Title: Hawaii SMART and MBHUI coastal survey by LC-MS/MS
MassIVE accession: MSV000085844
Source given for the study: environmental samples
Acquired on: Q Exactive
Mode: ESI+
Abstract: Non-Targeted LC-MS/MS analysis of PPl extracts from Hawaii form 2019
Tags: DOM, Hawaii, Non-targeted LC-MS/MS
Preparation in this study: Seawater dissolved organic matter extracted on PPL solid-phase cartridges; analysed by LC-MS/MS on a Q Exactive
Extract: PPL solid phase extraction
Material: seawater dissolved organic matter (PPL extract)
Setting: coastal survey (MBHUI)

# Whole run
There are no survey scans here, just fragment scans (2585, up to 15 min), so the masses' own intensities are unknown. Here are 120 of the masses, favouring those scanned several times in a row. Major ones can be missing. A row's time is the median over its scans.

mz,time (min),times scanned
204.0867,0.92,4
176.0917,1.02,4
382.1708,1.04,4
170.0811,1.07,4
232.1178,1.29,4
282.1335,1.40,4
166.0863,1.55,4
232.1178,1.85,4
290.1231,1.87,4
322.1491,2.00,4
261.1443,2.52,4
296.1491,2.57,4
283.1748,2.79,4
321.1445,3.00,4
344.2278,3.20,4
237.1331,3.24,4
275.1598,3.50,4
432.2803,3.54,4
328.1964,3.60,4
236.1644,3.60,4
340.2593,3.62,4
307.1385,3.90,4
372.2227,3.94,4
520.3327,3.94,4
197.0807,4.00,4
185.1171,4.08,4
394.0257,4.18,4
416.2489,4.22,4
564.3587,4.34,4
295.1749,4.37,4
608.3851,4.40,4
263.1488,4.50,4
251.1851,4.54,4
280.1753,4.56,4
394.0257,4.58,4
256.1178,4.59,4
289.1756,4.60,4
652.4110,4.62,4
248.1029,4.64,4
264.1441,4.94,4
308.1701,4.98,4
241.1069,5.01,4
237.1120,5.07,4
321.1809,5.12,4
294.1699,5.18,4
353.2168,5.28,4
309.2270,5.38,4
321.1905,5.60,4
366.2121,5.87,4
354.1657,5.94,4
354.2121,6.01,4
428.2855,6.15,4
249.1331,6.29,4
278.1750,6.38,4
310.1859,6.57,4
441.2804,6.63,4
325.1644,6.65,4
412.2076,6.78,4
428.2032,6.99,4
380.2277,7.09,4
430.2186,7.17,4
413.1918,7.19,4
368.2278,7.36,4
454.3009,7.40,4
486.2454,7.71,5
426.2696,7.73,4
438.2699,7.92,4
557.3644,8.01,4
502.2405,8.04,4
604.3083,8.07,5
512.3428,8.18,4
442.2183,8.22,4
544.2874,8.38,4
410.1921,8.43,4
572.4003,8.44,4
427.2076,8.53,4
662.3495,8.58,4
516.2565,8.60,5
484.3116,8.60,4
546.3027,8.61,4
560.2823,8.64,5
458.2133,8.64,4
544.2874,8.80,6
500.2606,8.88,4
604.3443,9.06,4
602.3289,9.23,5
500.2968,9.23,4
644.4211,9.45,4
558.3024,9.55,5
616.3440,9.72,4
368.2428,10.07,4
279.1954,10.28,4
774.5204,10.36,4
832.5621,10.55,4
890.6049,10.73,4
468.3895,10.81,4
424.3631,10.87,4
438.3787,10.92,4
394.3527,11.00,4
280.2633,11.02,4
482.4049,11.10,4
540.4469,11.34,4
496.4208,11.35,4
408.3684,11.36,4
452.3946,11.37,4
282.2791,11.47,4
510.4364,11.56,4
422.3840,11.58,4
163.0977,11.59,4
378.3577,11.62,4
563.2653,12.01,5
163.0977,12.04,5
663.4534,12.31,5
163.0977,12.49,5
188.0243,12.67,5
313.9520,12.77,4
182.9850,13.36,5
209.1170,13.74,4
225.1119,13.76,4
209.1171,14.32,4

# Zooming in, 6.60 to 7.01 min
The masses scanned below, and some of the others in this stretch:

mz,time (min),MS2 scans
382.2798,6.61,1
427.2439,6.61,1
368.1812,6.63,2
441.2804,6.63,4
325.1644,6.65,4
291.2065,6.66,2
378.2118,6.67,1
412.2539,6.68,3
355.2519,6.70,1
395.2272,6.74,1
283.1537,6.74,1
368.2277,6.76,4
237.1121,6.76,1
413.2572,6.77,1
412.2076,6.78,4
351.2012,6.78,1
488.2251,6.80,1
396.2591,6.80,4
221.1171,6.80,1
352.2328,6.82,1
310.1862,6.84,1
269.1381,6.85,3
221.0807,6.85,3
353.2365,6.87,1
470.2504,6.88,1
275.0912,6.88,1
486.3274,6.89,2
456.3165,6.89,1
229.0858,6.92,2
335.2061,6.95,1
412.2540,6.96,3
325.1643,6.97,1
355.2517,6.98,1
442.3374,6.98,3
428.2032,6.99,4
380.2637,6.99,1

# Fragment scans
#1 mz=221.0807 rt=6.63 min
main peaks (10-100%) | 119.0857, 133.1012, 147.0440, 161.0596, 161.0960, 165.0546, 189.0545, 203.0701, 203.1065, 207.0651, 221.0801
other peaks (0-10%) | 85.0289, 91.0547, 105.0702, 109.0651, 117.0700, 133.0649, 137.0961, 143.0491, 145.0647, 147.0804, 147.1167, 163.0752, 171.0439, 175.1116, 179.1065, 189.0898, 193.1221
Composition C12H13O4+; not identified further.
Assigned peaks: 85.0289: C4H5O2+; 91.0547: C7H7+; 105.0702: C8H9+; 109.0651: C7H9O+; 117.0700: C9H9+; 119.0857: C9H11+; 133.0649: C9H9O+ loss of C3H4O3; 133.1012: C10H13+ loss of C2O4; 137.0961: C9H13O+ loss of C3O3; 143.0491: C10H7O+ loss of C2H6O3; 145.0647: C10H9O+ loss of C2H4O3; 147.0440: C9H7O2+ loss of C3H6O2; 147.0804: C10H11O+ loss of C2H2O3; 161.0596: C10H9O2+ loss of C2H4O2; 163.0752: C10H11O2+ loss of C2H2O2; 165.0546: C9H9O3+ loss of C3H4O; 171.0439: C11H7O2+; 189.0545: C11H9O3+ loss of CH4O; 203.0701: C12H11O3+ loss of H2O; 207.0651: C11H11O4+ loss of CH2; 221.0801: C12H13O4+ precursor

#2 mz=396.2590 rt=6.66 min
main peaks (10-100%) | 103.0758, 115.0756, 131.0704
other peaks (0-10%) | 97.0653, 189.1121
Tentative composition C18H38NO8+.
Assigned peaks: 97.0653: C6H9O+; 103.0758: C5H11O2+; 115.0756: C6H11O2+; 131.0704: C6H11O3+

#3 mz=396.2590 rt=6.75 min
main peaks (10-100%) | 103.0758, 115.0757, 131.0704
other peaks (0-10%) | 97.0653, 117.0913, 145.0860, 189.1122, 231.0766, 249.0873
Tentative composition C18H38NO8+.
Assigned peaks: 97.0653: C6H9O+; 103.0758: C5H11O2+; 115.0757: C6H11O2+; 131.0704: C6H11O3+; 145.0860: C7H13O3+; 189.1122: C9H17O4+

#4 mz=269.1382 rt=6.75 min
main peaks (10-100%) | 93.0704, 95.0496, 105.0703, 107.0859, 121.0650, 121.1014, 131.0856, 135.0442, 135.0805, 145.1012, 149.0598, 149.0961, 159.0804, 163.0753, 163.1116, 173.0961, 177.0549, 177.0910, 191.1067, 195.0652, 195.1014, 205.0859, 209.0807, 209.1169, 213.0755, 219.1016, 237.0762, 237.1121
Ion C14H21O5+, likely [M+H]+ of C14H20O5; structure open.
Assigned peaks: 93.0704: C7H9+; 95.0496: C6H7O+; 105.0703: C8H9+; 107.0859: C8H11+; 121.0650: C8H9O+; 121.1014: C9H13+; 131.0856: C10H11+; 135.0442: C8H7O2+; 135.0805: C9H11O+; 145.1012: C11H13+; 149.0598: C9H9O2+; 149.0961: C10H13O+; 159.0804: C11H11O+; 163.0753: C10H11O2+; 163.1116: C11H15O+; 173.0961: C12H13O+; 177.0910: C11H13O2+ loss of C3H8O3; 191.1067: C12H15O2+ loss of C2H6O3; 195.0652: C10H11O4+ loss of C4H10O; 195.1014: C11H15O3+ loss of C3H6O2; 205.0859: C12H13O3+; 209.0807: C11H13O4+ loss of C3H8O; 209.1169: C12H17O3+ loss of C2H4O2; 213.0755: C10H13O5+ loss of C4H8; 219.1016: C13H15O3+; 237.1121: C13H17O4+ loss of CH4O

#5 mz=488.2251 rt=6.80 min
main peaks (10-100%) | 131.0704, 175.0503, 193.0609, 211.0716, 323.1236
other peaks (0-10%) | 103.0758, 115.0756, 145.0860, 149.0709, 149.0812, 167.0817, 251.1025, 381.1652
By mass alone: 167.0817 C8H11N2O2+, 149.0812 C6H13O4+, 145.0860 C7H13O3+, 131.0704 C6H11O3+, 103.0758 C5H11O2+.

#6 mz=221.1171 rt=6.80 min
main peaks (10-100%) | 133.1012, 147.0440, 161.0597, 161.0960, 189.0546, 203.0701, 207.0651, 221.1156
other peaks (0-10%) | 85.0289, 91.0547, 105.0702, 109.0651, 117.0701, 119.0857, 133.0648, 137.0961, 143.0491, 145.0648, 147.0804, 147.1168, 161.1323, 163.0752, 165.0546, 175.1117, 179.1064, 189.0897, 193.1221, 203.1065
Ion C13H17O3+, likely [M+H]+ of C13H16O3; structure open. Some main peaks are unassigned, so the spectrum may be mixed.

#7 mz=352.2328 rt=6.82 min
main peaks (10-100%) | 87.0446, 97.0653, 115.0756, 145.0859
Ion C16H34NO7+, likely [M+NH4]+ of C16H30O7; structure open.
Assigned peaks: 87.0446: C4H7O2+; 97.0653: C6H9O+; 115.0756: C6H11O2+; 145.0859: C7H13O3+

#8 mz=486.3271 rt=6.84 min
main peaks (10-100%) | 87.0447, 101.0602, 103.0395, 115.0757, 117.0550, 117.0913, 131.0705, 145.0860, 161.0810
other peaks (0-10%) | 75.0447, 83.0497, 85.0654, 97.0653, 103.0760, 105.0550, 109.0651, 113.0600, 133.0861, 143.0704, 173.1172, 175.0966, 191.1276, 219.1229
Ion C22H48NO10+, likely [M+NH4]+ of C22H44O10; structure open.
Structure candidates for C22H44O10 [M+NH4]+, most likely first: 0.17 COCCOCCOCCOCCOCCOCCOCCOCCC(=O)OC(C)(C)C; 0.09 CCCCOCCOCCOCCOCCOCCOCCOCCOCCC(=O)OC; 0.08 CCOC(=O)CCOCCOCCOCCOCCOCCOCCOCCOC(C)C; 0.66 not listed
Assigned peaks: 75.0447: C3H7O2+; 87.0447: C4H7O2+; 97.0653: C6H9O+; 101.0602: C5H9O2+; 103.0395: C4H7O3+; 113.0600: C6H9O2+; 115.0757: C6H11O2+; 117.0550: C5H9O3+; 117.0913: C6H13O2+; 131.0705: C6H11O3+; 133.0861: C6H13O3+; 145.0860: C7H13O3+; 161.0810: C7H13O4+; 219.1229: C10H19O5+

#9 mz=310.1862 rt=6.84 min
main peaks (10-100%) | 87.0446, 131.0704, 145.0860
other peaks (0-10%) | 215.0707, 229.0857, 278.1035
Ion C13H28NO7+, likely [M+NH4]+ of C13H24O7; structure open.
Assigned peaks: 87.0446: C4H7O2+; 131.0704: C6H11O3+; 145.0860: C7H13O3+

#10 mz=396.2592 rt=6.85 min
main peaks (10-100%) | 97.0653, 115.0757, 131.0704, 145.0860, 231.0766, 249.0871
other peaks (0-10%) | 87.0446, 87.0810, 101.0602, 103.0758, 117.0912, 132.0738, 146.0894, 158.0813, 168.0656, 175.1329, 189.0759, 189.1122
Ion C18H38NO8+, likely [M+NH4]+ of C18H34O8; structure open.
Assigned peaks: 87.0446: C4H7O2+; 97.0653: C6H9O+; 103.0758: C5H11O2+; 115.0757: C6H11O2+; 117.0912: C6H13O2+; 131.0704: C6H11O3+; 145.0860: C7H13O3+; 168.0656: C8H10NO3+; 189.0759: C8H13O5+; 189.1122: C9H17O4+

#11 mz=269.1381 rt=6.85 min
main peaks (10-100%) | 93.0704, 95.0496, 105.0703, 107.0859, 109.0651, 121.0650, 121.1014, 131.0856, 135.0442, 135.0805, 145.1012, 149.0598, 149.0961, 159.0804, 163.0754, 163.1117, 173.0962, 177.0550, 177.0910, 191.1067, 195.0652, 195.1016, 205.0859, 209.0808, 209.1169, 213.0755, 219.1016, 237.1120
Ion C14H21O5+, likely [M+H]+ of C14H20O5; structure open.
Assigned peaks: 93.0704: C7H9+; 95.0496: C6H7O+; 105.0703: C8H9+; 107.0859: C8H11+; 109.0651: C7H9O+; 121.0650: C8H9O+; 121.1014: C9H13+; 131.0856: C10H11+; 135.0442: C8H7O2+; 135.0805: C9H11O+; 145.1012: C11H13+; 149.0598: C9H9O2+; 149.0961: C10H13O+; 159.0804: C11H11O+; 163.0754: C10H11O2+; 163.1117: C11H15O+; 173.0962: C12H13O+; 177.0910: C11H13O2+ loss of C3H8O3; 191.1067: C12H15O2+ loss of C2H6O3; 195.0652: C10H11O4+ loss of C4H10O; 195.1016: C11H15O3+ loss of C3H6O2; 205.0859: C12H13O3+; 209.0808: C11H13O4+ loss of C3H8O; 213.0755: C10H13O5+ loss of C4H8; 219.1016: C13H15O3+; 237.1120: C13H17O4+ loss of CH4O

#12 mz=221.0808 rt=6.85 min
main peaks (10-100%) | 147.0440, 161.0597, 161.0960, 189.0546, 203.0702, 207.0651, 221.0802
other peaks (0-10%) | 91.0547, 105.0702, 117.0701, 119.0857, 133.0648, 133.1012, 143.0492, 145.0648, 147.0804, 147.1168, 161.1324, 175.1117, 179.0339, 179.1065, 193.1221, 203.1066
Composition C12H13O4+; not identified further.
Assigned peaks: 105.0702: C8H9+; 117.0701: C9H9+; 119.0857: C9H11+; 133.0648: C9H9O+ loss of C3H4O3; 133.1012: C10H13+ loss of C2O4; 145.0648: C10H9O+ loss of C2H4O3; 147.0440: C9H7O2+ loss of C3H6O2; 147.0804: C10H11O+ loss of C2H2O3; 161.0597: C10H9O2+ loss of C2H4O2; 179.0339: C9H7O4+ loss of C3H6; 189.0546: C11H9O3+ loss of CH4O; 203.0702: C12H11O3+ loss of H2O; 207.0651: C11H11O4+ loss of CH2; 221.0802: C12H13O4+ precursor

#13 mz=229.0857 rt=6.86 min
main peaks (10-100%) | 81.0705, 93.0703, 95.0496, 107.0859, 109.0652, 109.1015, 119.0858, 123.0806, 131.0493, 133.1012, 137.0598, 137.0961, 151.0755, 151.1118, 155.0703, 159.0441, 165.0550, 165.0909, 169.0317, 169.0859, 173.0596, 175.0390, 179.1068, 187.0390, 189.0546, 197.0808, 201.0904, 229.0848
Precursor loses CO to 201.0904, C3H6 to 187.0390. By mass alone: 151.1118 C10H15O+, 131.0493 C9H7O+, 123.0806 C8H11O+, 119.0858 C9H11+, 109.1015 C8H13+, 109.0652 C7H9O+, 107.0859 C8H11+, 95.0496 C6H7O+, 93.0703 C7H9+, 81.0705 C6H9+.

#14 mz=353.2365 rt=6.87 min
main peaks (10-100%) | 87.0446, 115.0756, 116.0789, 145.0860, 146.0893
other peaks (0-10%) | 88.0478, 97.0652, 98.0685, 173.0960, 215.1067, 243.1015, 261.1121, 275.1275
Ion C16H34NO7+, likely [M+NH4]+ of C16H30O7; structure open. What was isolated is the M+1 isotope of that ion.

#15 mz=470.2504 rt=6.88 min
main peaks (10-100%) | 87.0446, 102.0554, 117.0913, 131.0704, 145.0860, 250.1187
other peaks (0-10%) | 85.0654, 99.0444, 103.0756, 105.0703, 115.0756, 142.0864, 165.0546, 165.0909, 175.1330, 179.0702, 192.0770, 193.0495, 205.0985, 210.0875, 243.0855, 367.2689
By mass alone: 145.0860 C7H13O3+, 142.0864 C7H12NO2+, 131.0704 C6H11O3+, 117.0913 C6H13O2+, 115.0756 C6H11O2+, 102.0554 C4H8NO2+, 87.0446 C4H7O2+.

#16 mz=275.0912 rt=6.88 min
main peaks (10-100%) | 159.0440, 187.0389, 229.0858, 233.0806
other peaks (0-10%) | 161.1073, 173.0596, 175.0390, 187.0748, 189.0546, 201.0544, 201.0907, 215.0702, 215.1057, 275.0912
Ion C15H15O5+, likely [M+H]+ of C15H14O5; structure open.
Assigned peaks: 159.0440: C10H7O2+; 175.0390: C10H7O3+; 187.0389: C11H7O3+ loss of C4H8O2; 189.0546: C11H9O3+ loss of C4H6O2; 215.0702: C13H11O3+ loss of C2H4O2; 229.0858: C14H13O3+ loss of CH2O2; 233.0806: C13H13O4+ loss of C2H2O; 275.0912: C15H15O5+ precursor

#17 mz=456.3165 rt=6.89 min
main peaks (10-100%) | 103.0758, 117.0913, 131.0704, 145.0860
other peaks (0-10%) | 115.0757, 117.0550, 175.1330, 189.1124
Ion C21H46NO9+, likely [M+NH4]+ of C21H42O9; structure open.
Assigned peaks: 103.0758: C5H11O2+; 115.0757: C6H11O2+; 117.0913: C6H13O2+; 131.0704: C6H11O3+; 145.0860: C7H13O3+; 175.1330: C9H19O3+

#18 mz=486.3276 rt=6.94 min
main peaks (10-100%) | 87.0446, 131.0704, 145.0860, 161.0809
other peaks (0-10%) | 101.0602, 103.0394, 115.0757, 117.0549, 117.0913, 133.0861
Ion C22H48NO10+, likely [M+NH4]+ of C22H44O10; structure open.
Structure candidates for C22H44O10 [M+NH4]+, most likely first: 0.17 COCCOCCOCCOCCOCCOCCOCCOCCC(=O)OC(C)(C)C; 0.09 CCCCOCCOCCOCCOCCOCCOCCOCCOCCC(=O)OC; 0.08 CCOC(=O)CCOCCOCCOCCOCCOCCOCCOCCOC(C)C; 0.66 not listed
Assigned peaks: 87.0446: C4H7O2+; 101.0602: C5H9O2+; 103.0394: C4H7O3+; 115.0757: C6H11O2+; 117.0549: C5H9O3+; 117.0913: C6H13O2+; 131.0704: C6H11O3+; 133.0861: C6H13O3+; 145.0860: C7H13O3+; 161.0809: C7H13O4+

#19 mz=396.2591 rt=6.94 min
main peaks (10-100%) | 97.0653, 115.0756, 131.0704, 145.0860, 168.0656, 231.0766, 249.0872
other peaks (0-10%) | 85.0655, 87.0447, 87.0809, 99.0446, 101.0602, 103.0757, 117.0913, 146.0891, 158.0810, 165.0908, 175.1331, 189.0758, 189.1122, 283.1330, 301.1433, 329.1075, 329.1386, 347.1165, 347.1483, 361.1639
Ion C18H38NO8+, likely [M+NH4]+ of C18H34O8; structure open.
Assigned peaks: 87.0447: C4H7O2+; 97.0653: C6H9O+; 101.0602: C5H9O2+; 103.0757: C5H11O2+; 115.0756: C6H11O2+; 117.0913: C6H13O2+; 131.0704: C6H11O3+; 145.0860: C7H13O3+; 158.0810: C7H12NO3+; 165.0908: C10H13O2+; 168.0656: C8H10NO3+; 189.1122: C9H17O4+

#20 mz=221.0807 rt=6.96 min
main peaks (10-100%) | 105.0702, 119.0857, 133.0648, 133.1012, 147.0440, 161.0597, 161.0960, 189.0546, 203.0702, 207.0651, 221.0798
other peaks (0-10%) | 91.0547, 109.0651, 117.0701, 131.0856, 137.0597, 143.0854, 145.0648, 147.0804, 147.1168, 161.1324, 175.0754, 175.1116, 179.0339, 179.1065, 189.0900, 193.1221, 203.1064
Composition C12H13O4+; not identified further.
Assigned peaks: 91.0547: C7H7+; 105.0702: C8H9+; 117.0701: C9H9+; 119.0857: C9H11+; 133.0648: C9H9O+ loss of C3H4O3; 133.1012: C10H13+ loss of C2O4; 137.0597: C8H9O2+ loss of C4H4O2; 145.0648: C10H9O+ loss of C2H4O3; 147.0440: C9H7O2+ loss of C3H6O2; 147.0804: C10H11O+ loss of C2H2O3; 161.0597: C10H9O2+ loss of C2H4O2; 179.0339: C9H7O4+ loss of C3H6; 189.0546: C11H9O3+ loss of CH4O; 203.0702: C12H11O3+ loss of H2O; 207.0651: C11H11O4+ loss of CH2; 221.0798: C12H13O4+ precursor

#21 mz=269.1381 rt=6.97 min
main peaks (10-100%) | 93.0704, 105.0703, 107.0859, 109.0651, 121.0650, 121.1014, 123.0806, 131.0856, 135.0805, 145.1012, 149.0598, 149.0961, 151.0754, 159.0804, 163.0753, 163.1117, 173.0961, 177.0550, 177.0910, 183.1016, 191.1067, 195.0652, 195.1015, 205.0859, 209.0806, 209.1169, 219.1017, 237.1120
Ion C14H21O5+, likely [M+H]+ of C14H20O5; structure open.
Assigned peaks: 93.0704: C7H9+; 105.0703: C8H9+; 107.0859: C8H11+; 109.0651: C7H9O+; 121.0650: C8H9O+; 121.1014: C9H13+; 123.0806: C8H11O+; 131.0856: C10H11+; 135.0805: C9H11O+; 145.1012: C11H13+; 149.0598: C9H9O2+; 149.0961: C10H13O+; 151.0754: C9H11O2+; 159.0804: C11H11O+; 163.0753: C10H11O2+; 163.1117: C11H15O+; 173.0961: C12H13O+; 177.0910: C11H13O2+ loss of C3H8O3; 183.1016: C10H15O3+ loss of C4H6O2; 191.1067: C12H15O2+ loss of C2H6O3; 195.0652: C10H11O4+ loss of C4H10O; 195.1015: C11H15O3+ loss of C3H6O2; 205.0859: C12H13O3+; 209.0806: C11H13O4+ loss of C3H8O; 209.1169: C12H17O3+ loss of C2H4O2; 219.1017: C13H15O3+; 237.1120: C13H17O4+ loss of CH4O

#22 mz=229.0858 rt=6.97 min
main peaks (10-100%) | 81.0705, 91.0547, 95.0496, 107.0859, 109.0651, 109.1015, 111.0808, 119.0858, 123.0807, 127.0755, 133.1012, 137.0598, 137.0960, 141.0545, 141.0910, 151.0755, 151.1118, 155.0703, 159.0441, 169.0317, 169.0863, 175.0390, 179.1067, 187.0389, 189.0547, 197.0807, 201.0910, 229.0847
Precursor loses CO to 201.0910, C3H6 to 187.0389. By mass alone: 151.1118 C10H15O+, 123.0807 C8H11O+, 119.0858 C9H11+, 109.0651 C7H9O+, 107.0859 C8H11+, 95.0496 C6H7O+, 91.0547 C7H7+, 81.0705 C6H9+. Possible markers: 91.0547 (benzyl or tropylium).

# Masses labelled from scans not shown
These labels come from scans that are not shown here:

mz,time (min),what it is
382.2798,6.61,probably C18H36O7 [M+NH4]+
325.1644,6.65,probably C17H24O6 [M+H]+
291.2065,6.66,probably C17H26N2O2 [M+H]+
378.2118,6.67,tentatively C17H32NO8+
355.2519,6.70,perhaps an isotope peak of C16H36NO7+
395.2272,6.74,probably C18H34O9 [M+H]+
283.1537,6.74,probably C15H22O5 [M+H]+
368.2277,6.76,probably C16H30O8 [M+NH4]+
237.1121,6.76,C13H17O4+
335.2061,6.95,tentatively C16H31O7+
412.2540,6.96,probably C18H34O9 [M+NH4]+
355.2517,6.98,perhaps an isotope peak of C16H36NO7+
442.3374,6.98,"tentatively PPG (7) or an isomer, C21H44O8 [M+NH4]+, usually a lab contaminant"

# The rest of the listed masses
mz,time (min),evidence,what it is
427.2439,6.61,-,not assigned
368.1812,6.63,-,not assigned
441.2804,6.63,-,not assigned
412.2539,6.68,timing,probably [M+NH4]+ of the molecule that gives 395.2272 (C18H34O9)
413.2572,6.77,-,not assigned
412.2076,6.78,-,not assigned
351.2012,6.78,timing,probably [M+H]+ of the molecule that gives 368.2277 (C16H30O8)
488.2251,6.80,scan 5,not assigned
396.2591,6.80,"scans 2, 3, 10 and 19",probably C18H34O8 [M+NH4]+
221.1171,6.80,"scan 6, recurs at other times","probably C13H16O3 [M+H]+ (the spectrum may be mixed) (perhaps background, or a peak's tail)"
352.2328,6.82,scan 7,probably C16H30O7 [M+NH4]+
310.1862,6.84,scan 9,probably C13H24O7 [M+NH4]+
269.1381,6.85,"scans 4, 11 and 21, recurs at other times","probably C14H20O5 [M+H]+ (perhaps background, or a peak's tail)"
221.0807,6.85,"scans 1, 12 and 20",C12H13O4+
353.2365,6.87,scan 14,perhaps an isotope peak of C16H34NO7+
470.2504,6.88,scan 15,not assigned
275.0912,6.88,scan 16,probably C15H14O5 [M+H]+
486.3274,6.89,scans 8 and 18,probably C22H44O10 [M+NH4]+
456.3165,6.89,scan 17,probably C21H42O9 [M+NH4]+
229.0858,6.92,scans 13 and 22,not assigned
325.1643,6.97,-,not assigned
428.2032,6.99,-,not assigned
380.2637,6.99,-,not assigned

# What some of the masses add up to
- At 6.74 min, 2 masses probably come from one molecule, C18H34O9: 395.2272 [M+H]+ and 412.2539 [M+NH4]+.
- At 6.76 min, 2 masses probably come from one molecule, C16H30O8: 368.2277 [M+NH4]+ and 351.2012 [M+H]+.